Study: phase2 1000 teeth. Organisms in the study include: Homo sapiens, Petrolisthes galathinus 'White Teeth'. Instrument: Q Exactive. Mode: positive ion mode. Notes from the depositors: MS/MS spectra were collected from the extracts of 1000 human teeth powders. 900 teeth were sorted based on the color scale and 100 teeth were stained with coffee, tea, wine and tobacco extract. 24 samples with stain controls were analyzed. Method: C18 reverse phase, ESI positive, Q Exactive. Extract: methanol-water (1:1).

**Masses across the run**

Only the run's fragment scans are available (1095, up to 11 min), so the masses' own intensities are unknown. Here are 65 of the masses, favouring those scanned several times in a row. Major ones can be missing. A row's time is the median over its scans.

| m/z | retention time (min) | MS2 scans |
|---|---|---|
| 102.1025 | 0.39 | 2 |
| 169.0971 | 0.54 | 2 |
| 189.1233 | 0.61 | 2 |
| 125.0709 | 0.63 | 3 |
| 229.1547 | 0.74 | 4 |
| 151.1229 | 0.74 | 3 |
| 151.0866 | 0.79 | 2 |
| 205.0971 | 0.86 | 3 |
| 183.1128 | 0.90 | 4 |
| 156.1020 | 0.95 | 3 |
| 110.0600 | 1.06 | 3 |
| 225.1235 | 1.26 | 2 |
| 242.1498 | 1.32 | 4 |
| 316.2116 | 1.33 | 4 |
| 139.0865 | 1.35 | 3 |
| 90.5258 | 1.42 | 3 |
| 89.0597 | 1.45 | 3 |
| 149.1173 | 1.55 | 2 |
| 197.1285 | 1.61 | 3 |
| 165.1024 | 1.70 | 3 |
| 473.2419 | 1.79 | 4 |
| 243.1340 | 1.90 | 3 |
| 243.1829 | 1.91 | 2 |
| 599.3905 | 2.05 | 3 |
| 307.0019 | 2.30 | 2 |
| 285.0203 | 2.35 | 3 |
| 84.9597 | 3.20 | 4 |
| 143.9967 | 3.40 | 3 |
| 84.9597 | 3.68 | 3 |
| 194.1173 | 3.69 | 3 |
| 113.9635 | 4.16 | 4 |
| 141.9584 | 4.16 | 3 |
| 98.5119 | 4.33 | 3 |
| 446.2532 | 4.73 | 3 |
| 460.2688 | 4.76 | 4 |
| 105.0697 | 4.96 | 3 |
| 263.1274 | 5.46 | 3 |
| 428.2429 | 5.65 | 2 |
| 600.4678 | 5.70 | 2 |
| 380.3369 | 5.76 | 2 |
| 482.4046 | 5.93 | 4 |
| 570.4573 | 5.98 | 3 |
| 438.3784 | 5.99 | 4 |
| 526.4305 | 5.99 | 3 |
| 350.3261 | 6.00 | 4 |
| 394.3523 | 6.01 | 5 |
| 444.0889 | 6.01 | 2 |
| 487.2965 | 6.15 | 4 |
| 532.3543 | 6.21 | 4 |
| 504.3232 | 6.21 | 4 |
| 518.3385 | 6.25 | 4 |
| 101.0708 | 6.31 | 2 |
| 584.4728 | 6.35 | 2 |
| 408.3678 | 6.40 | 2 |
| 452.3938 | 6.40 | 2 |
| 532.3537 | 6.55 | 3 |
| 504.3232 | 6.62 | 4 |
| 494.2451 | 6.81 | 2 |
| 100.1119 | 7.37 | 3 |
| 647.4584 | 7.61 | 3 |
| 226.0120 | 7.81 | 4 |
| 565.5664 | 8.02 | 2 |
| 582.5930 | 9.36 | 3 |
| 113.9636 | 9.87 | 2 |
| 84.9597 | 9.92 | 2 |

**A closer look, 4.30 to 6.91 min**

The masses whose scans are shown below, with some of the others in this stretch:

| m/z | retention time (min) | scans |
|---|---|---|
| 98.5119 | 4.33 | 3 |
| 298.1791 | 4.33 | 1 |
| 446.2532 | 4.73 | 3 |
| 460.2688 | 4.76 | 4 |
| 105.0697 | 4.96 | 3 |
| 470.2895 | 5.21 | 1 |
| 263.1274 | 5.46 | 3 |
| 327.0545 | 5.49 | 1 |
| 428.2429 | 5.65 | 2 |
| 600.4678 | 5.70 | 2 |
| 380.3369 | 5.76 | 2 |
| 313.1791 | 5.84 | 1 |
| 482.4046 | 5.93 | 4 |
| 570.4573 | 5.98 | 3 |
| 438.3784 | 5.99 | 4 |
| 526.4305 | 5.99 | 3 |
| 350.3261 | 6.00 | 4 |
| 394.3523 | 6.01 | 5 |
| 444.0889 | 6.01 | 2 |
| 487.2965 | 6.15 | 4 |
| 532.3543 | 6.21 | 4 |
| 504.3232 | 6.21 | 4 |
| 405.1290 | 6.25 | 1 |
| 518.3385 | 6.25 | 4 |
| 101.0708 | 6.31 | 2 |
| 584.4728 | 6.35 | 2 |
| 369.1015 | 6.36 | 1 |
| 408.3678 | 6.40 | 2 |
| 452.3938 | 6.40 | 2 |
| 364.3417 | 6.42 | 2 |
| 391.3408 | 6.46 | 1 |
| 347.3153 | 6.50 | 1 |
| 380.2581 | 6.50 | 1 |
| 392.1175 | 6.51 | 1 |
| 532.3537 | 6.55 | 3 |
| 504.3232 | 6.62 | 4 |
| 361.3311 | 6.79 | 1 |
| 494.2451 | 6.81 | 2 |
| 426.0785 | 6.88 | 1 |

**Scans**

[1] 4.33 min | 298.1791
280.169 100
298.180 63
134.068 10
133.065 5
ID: C19H24NO2+; most likely C19H23NO2 as [M+H]+. No structure assigned.
Fragment ions: 298.180 = precursor; 280.169 = C19H22NO+; 133.065 = C9H9O+

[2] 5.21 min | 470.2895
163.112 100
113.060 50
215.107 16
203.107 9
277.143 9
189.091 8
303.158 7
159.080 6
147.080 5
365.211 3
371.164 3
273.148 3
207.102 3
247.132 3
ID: C28H40NO5+; most likely C28H36O5 as [M+NH4]+. No structure assigned.
Fragment ions: 303.158 = C18H23O4+; 277.143 = C16H21O4+; 215.107 = C14H15O2+; 203.107 = C13H15O2+; 189.091 = C12H13O2+; 163.112 = C11H15O+; 159.080 = C11H11O+; 147.080 = C10H11O+; 113.060 = C6H9O2+

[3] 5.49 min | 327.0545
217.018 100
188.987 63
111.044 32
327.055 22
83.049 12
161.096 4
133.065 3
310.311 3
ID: By mass alone: 111.044 C6H7O2+, 83.049 C5H7O+. Ranked ion formulas (unconfirmed): C10H15O12+ 0.48; C14H17O5P2+ 0.13; C16H17Cl2O3+ 0.09. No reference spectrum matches.

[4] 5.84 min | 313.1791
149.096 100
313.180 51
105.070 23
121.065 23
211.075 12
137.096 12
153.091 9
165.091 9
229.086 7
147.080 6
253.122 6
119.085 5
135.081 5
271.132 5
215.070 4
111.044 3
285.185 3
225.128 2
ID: Best ion formula, uncertain: C20H25O3+.
Fragment ions: 313.180 = precursor; 271.132 = C17H19O3+; 253.122 = C17H17O2+; 229.086 = C14H13O3+; 211.075 = C14H11O2+; 165.091 = C10H13O2+; 153.091 = C9H13O2+; 149.096 = C10H13O+; 147.080 = C10H11O+; 137.096 = C9H13O+; 135.081 = C9H11O+; 121.065 = C8H9O+; 119.085 = C9H11+; 105.070 = C8H9+

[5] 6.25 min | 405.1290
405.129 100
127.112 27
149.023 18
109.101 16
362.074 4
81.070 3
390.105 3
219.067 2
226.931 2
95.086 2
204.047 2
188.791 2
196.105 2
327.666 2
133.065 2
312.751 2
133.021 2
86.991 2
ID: Ranked ion formulas (unconfirmed): C19H21N2O8+ 0.84. The first would be C19H20N2O8 as [M+H]+. If C19H21N2O8+: fragment formulas: 149.023 C8H5O3+, 133.065 C9H9O+, 127.112 C8H15O+, 109.101 C8H13+, 95.086 C7H11+, 81.070 C6H9+. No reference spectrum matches.

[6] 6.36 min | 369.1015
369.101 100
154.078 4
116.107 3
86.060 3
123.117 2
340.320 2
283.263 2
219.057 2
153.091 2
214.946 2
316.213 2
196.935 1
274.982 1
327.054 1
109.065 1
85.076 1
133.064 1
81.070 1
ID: Mass differences fit C3H6 to 327.054. By mass alone: 153.091 C9H13O2+, 123.117 C9H15+, 116.107 C6H14NO+, 86.060 C4H8NO+, 85.076 C4H9N2+, 81.070 C6H9+. Ranked ion formulas (unconfirmed): C18H17N4O3S+ 0.10. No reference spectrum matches.

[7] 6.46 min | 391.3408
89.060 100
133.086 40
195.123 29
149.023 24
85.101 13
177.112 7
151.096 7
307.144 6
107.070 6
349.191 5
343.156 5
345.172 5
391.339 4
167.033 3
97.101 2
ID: [M+H]+ of C22H46O5; a weak lead is 2-[2-[2-(2-tetradecoxyethoxy)ethoxy]ethoxy]ethanol, CCCCCCCCCCCCCCOCCOCCOCCOCCO or something close to it. Likely class: Organooxygen compounds.
Fragment ions: 391.339 = precursor; 195.123 = C8H19O5+; 151.096 = C6H15O4+; 107.070 = C4H11O3+; 85.101 = C6H13+

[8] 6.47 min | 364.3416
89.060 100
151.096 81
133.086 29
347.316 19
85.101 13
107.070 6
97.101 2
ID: [M+NH4]+ of C20H42O4; a weak lead is 2-[2-(2-tetradecoxyethoxy)ethoxy]ethanol, CCCCCCCCCCCCCCOCCOCCOCCO or something close to it. Likely class: Organooxygen compounds.
Fragment ions: 347.316 = C20H43O4+; 151.096 = C6H15O4+; 107.070 = C4H11O3+; 85.101 = C6H13+

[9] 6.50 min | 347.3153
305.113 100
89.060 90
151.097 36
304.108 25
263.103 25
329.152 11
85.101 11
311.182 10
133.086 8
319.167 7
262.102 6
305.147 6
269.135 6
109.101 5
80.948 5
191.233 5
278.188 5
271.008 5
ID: Elutes with scan 8, and together they fit one molecule, C20H42O4, as [M+NH4]+ there and [M+H]+ here. That would make the ion C20H43O4+.

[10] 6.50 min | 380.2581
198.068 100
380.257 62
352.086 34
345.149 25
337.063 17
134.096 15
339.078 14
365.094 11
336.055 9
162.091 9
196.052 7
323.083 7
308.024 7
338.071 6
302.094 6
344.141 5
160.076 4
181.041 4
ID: Best ion formula, uncertain: C25H34NO2+. Another ion of the same compound would help confirm this.
Fragment ions: 380.257 = precursor; 198.068 = C13H10O2+•; 162.091 = C10H12NO+; 134.096 = C9H12N+

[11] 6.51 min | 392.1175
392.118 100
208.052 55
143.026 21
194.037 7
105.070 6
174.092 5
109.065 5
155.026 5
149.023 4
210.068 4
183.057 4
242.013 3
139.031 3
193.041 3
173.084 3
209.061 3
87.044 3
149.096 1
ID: Ranked ion formulas (unconfirmed): C21H24Cl2NO2+ 0.74; C19H23ClN3O2S+ 0.15. The first would be C21H23Cl2NO2 as [M+H]+. If C21H24Cl2NO2+: assigned ions: 242.013 C11H10Cl2NO+, 210.068 C11H13ClNO+, 209.061 C14H9O2+, 208.052 C11H11ClNO+, 194.037 C10H9ClNO+, 193.041 C11H10ClO+, 183.057 C10H12ClO+, 174.092 C11H12NO+, 155.026 C8H8ClO+, 143.026 C7H8ClO+, 139.031 C8H8Cl+, 109.065 C7H9O+, 105.070 C8H9+, 87.044 C4H7O2+. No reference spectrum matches.

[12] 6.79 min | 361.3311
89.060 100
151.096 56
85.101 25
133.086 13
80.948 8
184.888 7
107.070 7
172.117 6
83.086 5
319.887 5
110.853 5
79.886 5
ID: Likely 2-[2-(2-pentadecoxyethoxy)ethoxy]ethanol, CCCCCCCCCCCCCCCOCCOCCOCCO or a close isomer (C21H44O4, [M+H]+).
Fragment ions: 151.096 = C6H15O4+; 107.070 = C4H11O3+; 85.101 = C6H13+; 83.086 = C6H11+

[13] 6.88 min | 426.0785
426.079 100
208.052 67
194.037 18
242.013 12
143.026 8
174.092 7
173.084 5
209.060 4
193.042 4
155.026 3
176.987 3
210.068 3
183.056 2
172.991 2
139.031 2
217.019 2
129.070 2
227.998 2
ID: No formula scored well. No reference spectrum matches.

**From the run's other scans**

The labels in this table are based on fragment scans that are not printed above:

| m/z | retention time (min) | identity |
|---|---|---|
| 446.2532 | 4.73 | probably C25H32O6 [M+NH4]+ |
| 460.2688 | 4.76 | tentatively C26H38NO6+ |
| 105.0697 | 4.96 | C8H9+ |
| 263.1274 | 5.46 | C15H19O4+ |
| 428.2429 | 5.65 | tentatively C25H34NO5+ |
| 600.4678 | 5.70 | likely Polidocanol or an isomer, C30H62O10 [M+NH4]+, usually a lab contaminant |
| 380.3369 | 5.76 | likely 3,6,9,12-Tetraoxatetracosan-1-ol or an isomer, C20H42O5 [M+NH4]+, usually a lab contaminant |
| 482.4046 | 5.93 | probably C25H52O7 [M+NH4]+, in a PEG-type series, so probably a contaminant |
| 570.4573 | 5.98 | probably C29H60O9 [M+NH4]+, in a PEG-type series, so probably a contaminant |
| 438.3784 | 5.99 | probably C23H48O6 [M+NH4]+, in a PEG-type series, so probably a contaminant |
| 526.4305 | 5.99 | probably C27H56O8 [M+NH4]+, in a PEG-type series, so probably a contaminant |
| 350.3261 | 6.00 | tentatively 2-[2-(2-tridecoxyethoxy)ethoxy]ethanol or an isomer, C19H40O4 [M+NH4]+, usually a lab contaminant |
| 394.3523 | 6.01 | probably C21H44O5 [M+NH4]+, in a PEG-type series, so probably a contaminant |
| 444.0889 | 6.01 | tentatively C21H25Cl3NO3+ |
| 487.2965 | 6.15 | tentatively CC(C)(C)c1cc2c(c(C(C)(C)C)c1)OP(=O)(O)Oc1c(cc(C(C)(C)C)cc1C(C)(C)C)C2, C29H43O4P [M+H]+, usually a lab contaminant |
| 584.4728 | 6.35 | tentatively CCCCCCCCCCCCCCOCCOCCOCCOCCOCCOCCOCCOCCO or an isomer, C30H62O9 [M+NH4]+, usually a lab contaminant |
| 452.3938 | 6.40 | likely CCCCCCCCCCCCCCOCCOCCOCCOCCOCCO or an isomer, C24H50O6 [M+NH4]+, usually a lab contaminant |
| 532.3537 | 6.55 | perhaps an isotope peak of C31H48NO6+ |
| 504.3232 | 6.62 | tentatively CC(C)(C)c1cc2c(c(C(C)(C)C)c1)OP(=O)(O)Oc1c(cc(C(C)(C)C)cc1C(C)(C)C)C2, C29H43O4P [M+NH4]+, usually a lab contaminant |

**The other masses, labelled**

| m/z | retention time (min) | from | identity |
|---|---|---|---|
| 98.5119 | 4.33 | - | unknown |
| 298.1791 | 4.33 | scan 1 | probably C19H23NO2 [M+H]+ |
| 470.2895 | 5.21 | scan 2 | probably C28H36O5 [M+NH4]+ |
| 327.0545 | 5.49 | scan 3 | unknown |
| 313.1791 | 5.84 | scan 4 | tentatively C20H25O3+ |
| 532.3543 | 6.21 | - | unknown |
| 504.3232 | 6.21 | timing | probably [M+NH4]+ of the molecule that gives 487.2965 (C29H43O4P), usually a lab contaminant |
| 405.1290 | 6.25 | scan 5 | unknown |
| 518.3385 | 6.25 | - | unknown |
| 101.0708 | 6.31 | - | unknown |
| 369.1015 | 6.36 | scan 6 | unknown |
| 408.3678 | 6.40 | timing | probably [M+NH4]+ of the molecule that gives 391.3408 (C22H46O5), usually a lab contaminant |
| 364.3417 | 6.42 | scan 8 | tentatively 2-[2-(2-tetradecoxyethoxy)ethoxy]ethanol or an isomer, C20H42O4 [M+NH4]+, usually a lab contaminant |
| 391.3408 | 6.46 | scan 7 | tentatively 2-[2-[2-(2-tetradecoxyethoxy)ethoxy]ethoxy]ethanol or an isomer, C22H46O5 [M+H]+, usually a lab contaminant |
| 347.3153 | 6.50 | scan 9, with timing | probably [M+H]+ of the molecule that gives 364.3417 (tentatively 2-[2-(2-tetradecoxyethoxy)ethoxy]ethanol or an isomer), usually a lab contaminant |
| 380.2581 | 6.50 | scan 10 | tentatively C25H34NO2+ |
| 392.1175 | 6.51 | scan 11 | unknown |
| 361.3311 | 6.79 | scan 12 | likely 2-[2-(2-pentadecoxyethoxy)ethoxy]ethanol or an isomer, C21H44O4 [M+H]+, usually a lab contaminant |
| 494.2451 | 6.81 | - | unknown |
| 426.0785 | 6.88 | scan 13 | unknown |

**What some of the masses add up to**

- At 6.15 min, 2 masses probably come from one molecule, tentatively CC(C)(C)c1cc2c(c(C(C)(C)C)c1)OP(=O)(O)Oc1c(cc(C(C)(C)C)cc1C(C)(C)C)C2 (C29H43O4P), usually a lab contaminant: 487.2965 [M+H]+ and 504.3232 [M+NH4]+.
- At 6.42 min, 2 masses probably come from one molecule, tentatively 2-[2-(2-tetradecoxyethoxy)ethoxy]ethanol or an isomer (C20H42O4), usually a lab contaminant: 364.3417 [M+NH4]+ and 347.3153 [M+H]+.
- At 6.46 min, 2 masses probably come from one molecule, tentatively 2-[2-[2-(2-tetradecoxyethoxy)ethoxy]ethoxy]ethanol or an isomer (C22H46O5), usually a lab contaminant: 391.3408 [M+H]+ and 408.3678 [M+NH4]+.